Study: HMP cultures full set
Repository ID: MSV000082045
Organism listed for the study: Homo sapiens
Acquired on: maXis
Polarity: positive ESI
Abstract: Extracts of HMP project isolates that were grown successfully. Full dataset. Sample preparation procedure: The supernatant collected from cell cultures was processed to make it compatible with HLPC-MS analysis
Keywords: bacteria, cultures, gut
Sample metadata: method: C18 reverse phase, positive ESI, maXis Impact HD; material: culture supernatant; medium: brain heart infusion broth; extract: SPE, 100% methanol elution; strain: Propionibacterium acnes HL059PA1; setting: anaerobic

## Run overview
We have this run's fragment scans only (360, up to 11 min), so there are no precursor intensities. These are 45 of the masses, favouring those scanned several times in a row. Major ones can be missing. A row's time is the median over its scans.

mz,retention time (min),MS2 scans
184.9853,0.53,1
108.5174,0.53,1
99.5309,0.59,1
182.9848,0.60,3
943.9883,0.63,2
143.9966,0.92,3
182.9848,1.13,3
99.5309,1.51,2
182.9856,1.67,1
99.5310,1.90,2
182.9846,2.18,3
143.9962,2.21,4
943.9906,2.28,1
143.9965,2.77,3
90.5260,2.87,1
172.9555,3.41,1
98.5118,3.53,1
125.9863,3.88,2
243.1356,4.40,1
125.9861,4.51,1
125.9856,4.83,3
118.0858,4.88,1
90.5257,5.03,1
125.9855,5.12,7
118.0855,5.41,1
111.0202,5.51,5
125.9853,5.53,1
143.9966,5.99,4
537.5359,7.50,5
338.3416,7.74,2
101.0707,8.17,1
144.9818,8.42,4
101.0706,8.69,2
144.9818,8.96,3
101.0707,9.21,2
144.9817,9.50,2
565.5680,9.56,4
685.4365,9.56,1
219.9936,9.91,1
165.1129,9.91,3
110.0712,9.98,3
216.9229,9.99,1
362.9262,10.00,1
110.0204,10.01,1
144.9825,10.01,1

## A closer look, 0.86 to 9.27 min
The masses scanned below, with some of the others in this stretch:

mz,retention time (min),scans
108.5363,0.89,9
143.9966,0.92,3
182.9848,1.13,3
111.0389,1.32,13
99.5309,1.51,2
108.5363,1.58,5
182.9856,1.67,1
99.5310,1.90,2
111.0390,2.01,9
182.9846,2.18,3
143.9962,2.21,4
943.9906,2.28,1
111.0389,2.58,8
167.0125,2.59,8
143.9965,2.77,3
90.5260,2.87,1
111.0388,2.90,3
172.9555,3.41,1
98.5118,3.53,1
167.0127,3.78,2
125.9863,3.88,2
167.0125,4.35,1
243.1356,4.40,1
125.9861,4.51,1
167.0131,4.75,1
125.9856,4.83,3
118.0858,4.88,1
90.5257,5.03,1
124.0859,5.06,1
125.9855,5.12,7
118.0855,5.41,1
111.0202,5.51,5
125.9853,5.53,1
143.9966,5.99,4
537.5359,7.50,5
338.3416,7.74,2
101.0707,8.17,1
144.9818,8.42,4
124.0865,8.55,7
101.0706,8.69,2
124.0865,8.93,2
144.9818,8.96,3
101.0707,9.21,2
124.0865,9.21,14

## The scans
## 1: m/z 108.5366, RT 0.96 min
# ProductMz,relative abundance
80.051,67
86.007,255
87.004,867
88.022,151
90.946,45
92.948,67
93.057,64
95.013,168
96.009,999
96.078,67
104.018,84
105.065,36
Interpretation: No annotation.

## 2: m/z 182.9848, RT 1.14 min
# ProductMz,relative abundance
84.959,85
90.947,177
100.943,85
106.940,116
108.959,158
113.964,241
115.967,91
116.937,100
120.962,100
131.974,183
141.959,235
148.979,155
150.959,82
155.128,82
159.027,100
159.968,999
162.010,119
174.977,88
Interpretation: Likely inorganic or metal-containing ion. This scan alone may not settle the call. (p = 0.78)

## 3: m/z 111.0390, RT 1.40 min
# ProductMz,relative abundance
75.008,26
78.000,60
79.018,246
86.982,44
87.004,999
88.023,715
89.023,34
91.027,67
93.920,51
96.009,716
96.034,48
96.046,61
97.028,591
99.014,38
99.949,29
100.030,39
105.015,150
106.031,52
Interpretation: Unknown.

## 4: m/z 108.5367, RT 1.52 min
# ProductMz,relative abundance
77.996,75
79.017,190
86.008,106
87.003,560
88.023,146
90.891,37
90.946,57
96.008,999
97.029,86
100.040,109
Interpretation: No annotation.

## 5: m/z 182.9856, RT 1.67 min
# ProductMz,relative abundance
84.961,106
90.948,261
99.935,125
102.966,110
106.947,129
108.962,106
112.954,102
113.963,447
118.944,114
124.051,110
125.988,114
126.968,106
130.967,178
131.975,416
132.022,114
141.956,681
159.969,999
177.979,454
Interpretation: Likely inorganic or metal-containing ion. This scan alone may not settle the call. (p = 0.78)

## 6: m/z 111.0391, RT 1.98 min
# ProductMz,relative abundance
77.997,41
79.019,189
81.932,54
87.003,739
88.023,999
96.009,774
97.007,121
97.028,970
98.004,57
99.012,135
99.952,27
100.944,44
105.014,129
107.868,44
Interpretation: No annotation.

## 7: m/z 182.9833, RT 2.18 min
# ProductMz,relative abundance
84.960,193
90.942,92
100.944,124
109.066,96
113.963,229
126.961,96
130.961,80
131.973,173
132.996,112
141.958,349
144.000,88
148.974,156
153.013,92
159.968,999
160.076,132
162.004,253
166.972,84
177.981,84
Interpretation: Likely inorganic or metal-containing ion. This scan alone may not settle the call. (p = 0.78)

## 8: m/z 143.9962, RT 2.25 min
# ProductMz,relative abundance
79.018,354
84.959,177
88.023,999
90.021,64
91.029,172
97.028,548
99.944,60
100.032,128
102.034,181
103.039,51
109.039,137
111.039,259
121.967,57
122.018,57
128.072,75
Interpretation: No annotation.

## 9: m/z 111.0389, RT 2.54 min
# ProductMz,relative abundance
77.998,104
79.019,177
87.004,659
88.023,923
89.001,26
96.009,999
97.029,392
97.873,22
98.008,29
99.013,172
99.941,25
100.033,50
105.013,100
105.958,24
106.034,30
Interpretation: Not annotated.

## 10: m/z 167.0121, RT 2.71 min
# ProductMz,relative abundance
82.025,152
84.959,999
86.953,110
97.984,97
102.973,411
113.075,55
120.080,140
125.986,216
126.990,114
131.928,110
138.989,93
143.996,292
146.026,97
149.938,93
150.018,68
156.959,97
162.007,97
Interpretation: Likely inorganic or metal-containing ion. (p = 0.80)

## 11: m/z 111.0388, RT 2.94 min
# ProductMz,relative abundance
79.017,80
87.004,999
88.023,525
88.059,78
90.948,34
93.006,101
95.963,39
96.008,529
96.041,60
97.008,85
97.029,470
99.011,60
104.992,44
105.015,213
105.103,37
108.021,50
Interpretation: No annotation.

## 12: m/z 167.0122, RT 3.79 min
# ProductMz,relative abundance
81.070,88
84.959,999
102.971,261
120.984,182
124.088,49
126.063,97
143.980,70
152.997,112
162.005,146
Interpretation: Reads as calcium adduct ion (CaC5H7N2O2+). (p = 0.83)

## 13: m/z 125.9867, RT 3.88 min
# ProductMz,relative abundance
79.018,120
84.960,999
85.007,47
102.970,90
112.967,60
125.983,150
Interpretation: Reads as calcium adduct ion (CaC3H4NO2+). This scan alone may not settle the call. (p = 0.78)

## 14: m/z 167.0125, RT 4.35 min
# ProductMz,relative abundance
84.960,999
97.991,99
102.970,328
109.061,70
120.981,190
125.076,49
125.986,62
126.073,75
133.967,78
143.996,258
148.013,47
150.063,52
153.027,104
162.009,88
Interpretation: Likely inorganic or metal-containing ion. (p = 0.80)

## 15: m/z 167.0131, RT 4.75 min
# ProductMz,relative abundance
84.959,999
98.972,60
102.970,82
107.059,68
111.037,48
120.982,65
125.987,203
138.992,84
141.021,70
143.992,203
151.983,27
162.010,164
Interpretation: Likely inorganic or metal-containing ion. (p = 0.80)

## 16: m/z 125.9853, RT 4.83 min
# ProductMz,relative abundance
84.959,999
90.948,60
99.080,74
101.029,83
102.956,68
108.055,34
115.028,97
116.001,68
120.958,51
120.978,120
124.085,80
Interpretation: Likely inorganic or metal-containing ion. (p = 0.80)

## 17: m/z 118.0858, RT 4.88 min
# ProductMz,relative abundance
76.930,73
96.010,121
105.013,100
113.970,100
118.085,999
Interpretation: Best ion formula, uncertain: C5H12NO2+.

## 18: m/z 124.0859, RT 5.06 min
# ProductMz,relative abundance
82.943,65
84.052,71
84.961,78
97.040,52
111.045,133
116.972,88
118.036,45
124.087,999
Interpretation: Best ion formula, uncertain: C6H10N3+. This scan alone may not settle the call.

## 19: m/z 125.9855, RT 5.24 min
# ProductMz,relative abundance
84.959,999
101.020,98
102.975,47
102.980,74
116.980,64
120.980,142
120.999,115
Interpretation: Reads as calcium adduct ion (CaC3H4NO2+). (p = 0.89)

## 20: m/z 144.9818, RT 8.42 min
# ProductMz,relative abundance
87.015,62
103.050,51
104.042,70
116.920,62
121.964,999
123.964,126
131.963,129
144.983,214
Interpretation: Likely inorganic or metal-containing ion. (p = 0.80)

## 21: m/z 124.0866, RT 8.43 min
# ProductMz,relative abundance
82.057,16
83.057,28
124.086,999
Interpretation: Ion formula C6H10N3+; adduct and structure open. This scan alone may not settle the call.

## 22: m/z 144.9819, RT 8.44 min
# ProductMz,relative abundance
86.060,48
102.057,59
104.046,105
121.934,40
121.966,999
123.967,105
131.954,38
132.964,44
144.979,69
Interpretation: Best ion formula, uncertain: C2H7ClO3P+. This scan alone may not settle the call. Much of the strong signal is not assigned to this ion.

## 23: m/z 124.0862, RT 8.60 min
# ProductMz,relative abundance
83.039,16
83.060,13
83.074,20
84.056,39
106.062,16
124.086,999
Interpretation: Best ion formula, uncertain: C6H10N3+. (p = 0.64).
Peak assignments: 124.086: C6H10N3+ (precursor); 84.056: C3H6N3+ (loss of C3H4); 83.060: C4H7N2+ (loss of C2H3N)

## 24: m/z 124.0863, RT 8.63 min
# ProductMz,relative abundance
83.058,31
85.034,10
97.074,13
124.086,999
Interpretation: Ion formula C6H10N3+; adduct and structure open. This scan alone may not settle the call.

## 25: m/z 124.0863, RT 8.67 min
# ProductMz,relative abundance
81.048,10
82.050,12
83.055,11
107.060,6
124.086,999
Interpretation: Ion C6H10N3+, likely [M+H]+ of C6H9N3; structure open.

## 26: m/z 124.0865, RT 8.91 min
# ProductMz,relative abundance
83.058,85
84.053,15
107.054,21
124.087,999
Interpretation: Ion formula C6H10N3+; adduct and structure open.

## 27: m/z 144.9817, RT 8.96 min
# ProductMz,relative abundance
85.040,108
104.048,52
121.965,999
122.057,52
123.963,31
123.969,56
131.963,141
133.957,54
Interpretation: Likely inorganic or metal-containing ion. (p = 0.80)

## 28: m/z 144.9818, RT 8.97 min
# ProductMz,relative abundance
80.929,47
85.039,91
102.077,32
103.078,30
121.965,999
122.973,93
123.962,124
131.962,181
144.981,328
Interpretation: Likely inorganic or metal-containing ion. (p = 0.80)

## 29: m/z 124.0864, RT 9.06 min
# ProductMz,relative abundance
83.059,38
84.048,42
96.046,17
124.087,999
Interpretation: Best ion formula, uncertain: C6H10N3+.

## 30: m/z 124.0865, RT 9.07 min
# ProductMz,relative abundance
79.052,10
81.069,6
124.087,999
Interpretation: Ion formula C6H10N3+; adduct and structure open. This scan alone may not settle the call.

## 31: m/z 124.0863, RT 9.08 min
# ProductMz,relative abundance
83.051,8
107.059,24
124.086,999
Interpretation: Ion C6H10N3+, likely [M+H]+ of C6H9N3; structure open. This scan alone may not settle the call. (p = 0.84).
Possible structures for C6H9N3 [M+H]+ (probability): 28% benzene-1,3,5-triamine, Nc1cc(N)cc(N)c1; 14% benzene-1,2,4-triamine, Nc1ccc(N)c(N)c1; 3% 1,2,3,4-tetrahydrocyclopenta[c]pyrazol-4-amine, NC1C=CC2=C1CNN2; 55% not listed
Peak assignments: 124.086: C6H10N3+ (precursor); 107.059: C6H7N2+ (loss of NH3)

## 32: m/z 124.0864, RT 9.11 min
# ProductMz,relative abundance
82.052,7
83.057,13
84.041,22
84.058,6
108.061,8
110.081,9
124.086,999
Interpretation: Ion formula C6H10N3+; adduct and structure open. This scan alone may not settle the call.

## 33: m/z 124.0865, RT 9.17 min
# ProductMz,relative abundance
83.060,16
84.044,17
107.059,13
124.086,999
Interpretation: Ion formula C6H10N3+; adduct and structure open. (p = 1.00). Class: Diazines.
Peak assignments: 124.086: C6H10N3+ (precursor); 107.059: C6H7N2+ (loss of NH3); 83.060: C4H7N2+ (loss of C2H3N)

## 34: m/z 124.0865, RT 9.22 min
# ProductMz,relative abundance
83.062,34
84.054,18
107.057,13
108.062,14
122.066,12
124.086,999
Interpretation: Ion formula C6H10N3+; adduct and structure open. This scan alone may not settle the call.

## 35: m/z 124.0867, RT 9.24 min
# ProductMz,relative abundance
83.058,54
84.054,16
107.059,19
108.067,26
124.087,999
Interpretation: Ion formula C6H10N3+; adduct and structure open. This scan alone may not settle the call.

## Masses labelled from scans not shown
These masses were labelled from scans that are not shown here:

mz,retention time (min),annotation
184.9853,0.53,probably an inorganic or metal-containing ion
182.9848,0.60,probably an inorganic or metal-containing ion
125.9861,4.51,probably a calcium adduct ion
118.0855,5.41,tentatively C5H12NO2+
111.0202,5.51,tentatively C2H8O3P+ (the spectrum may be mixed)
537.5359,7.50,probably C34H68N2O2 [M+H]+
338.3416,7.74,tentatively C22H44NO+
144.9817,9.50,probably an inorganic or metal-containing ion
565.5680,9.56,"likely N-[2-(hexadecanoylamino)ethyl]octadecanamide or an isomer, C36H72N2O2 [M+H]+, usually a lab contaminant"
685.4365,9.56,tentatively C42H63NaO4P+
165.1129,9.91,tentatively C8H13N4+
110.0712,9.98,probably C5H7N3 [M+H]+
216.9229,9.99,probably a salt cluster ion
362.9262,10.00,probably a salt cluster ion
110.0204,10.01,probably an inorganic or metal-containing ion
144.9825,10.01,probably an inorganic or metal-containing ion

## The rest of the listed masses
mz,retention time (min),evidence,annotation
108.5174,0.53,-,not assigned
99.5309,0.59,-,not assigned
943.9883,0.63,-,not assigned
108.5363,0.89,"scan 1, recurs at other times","not assigned (perhaps background, or a peak's tail)"
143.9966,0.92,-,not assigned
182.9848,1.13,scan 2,probably an inorganic or metal-containing ion
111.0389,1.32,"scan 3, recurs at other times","not assigned (perhaps background, or a peak's tail)"
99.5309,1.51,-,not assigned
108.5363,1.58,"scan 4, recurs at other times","not assigned (perhaps background, or a peak's tail)"
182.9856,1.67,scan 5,probably an inorganic or metal-containing ion
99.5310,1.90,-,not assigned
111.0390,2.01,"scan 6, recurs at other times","not assigned (perhaps background, or a peak's tail)"
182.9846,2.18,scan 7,probably an inorganic or metal-containing ion
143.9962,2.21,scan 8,not assigned
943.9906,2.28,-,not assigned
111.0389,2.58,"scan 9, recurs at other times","not assigned (perhaps background, or a peak's tail)"
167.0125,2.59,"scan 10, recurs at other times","probably an inorganic or metal-containing ion (perhaps background, or a peak's tail)"
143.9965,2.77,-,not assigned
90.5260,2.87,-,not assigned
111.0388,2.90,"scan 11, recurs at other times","not assigned (perhaps background, or a peak's tail)"
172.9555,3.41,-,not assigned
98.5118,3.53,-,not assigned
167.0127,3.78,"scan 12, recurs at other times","probably a calcium adduct ion (perhaps background, or a peak's tail)"
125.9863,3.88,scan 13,probably a calcium adduct ion
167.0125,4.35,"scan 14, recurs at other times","probably an inorganic or metal-containing ion (perhaps background, or a peak's tail)"
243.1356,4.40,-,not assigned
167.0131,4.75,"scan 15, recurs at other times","probably an inorganic or metal-containing ion (perhaps background, or a peak's tail)"
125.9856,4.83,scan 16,probably an inorganic or metal-containing ion
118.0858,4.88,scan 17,tentatively C5H12NO2+
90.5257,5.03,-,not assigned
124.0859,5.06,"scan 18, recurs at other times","tentatively C6H10N3+ (perhaps background, or a peak's tail)"
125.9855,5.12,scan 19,probably a calcium adduct ion
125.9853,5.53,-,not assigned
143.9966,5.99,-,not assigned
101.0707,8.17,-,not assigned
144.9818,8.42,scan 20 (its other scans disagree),probably an inorganic or metal-containing ion
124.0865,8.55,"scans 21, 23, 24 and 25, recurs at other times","probably C6H9N3 [M+H]+ (perhaps background, or a peak's tail)"
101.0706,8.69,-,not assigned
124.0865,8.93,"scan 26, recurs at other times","probably C6H10N3+ (perhaps background, or a peak's tail)"
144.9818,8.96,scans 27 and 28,probably an inorganic or metal-containing ion
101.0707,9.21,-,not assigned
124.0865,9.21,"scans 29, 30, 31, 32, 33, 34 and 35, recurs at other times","probably C6H9N3 [M+H]+ (perhaps background, or a peak's tail)"
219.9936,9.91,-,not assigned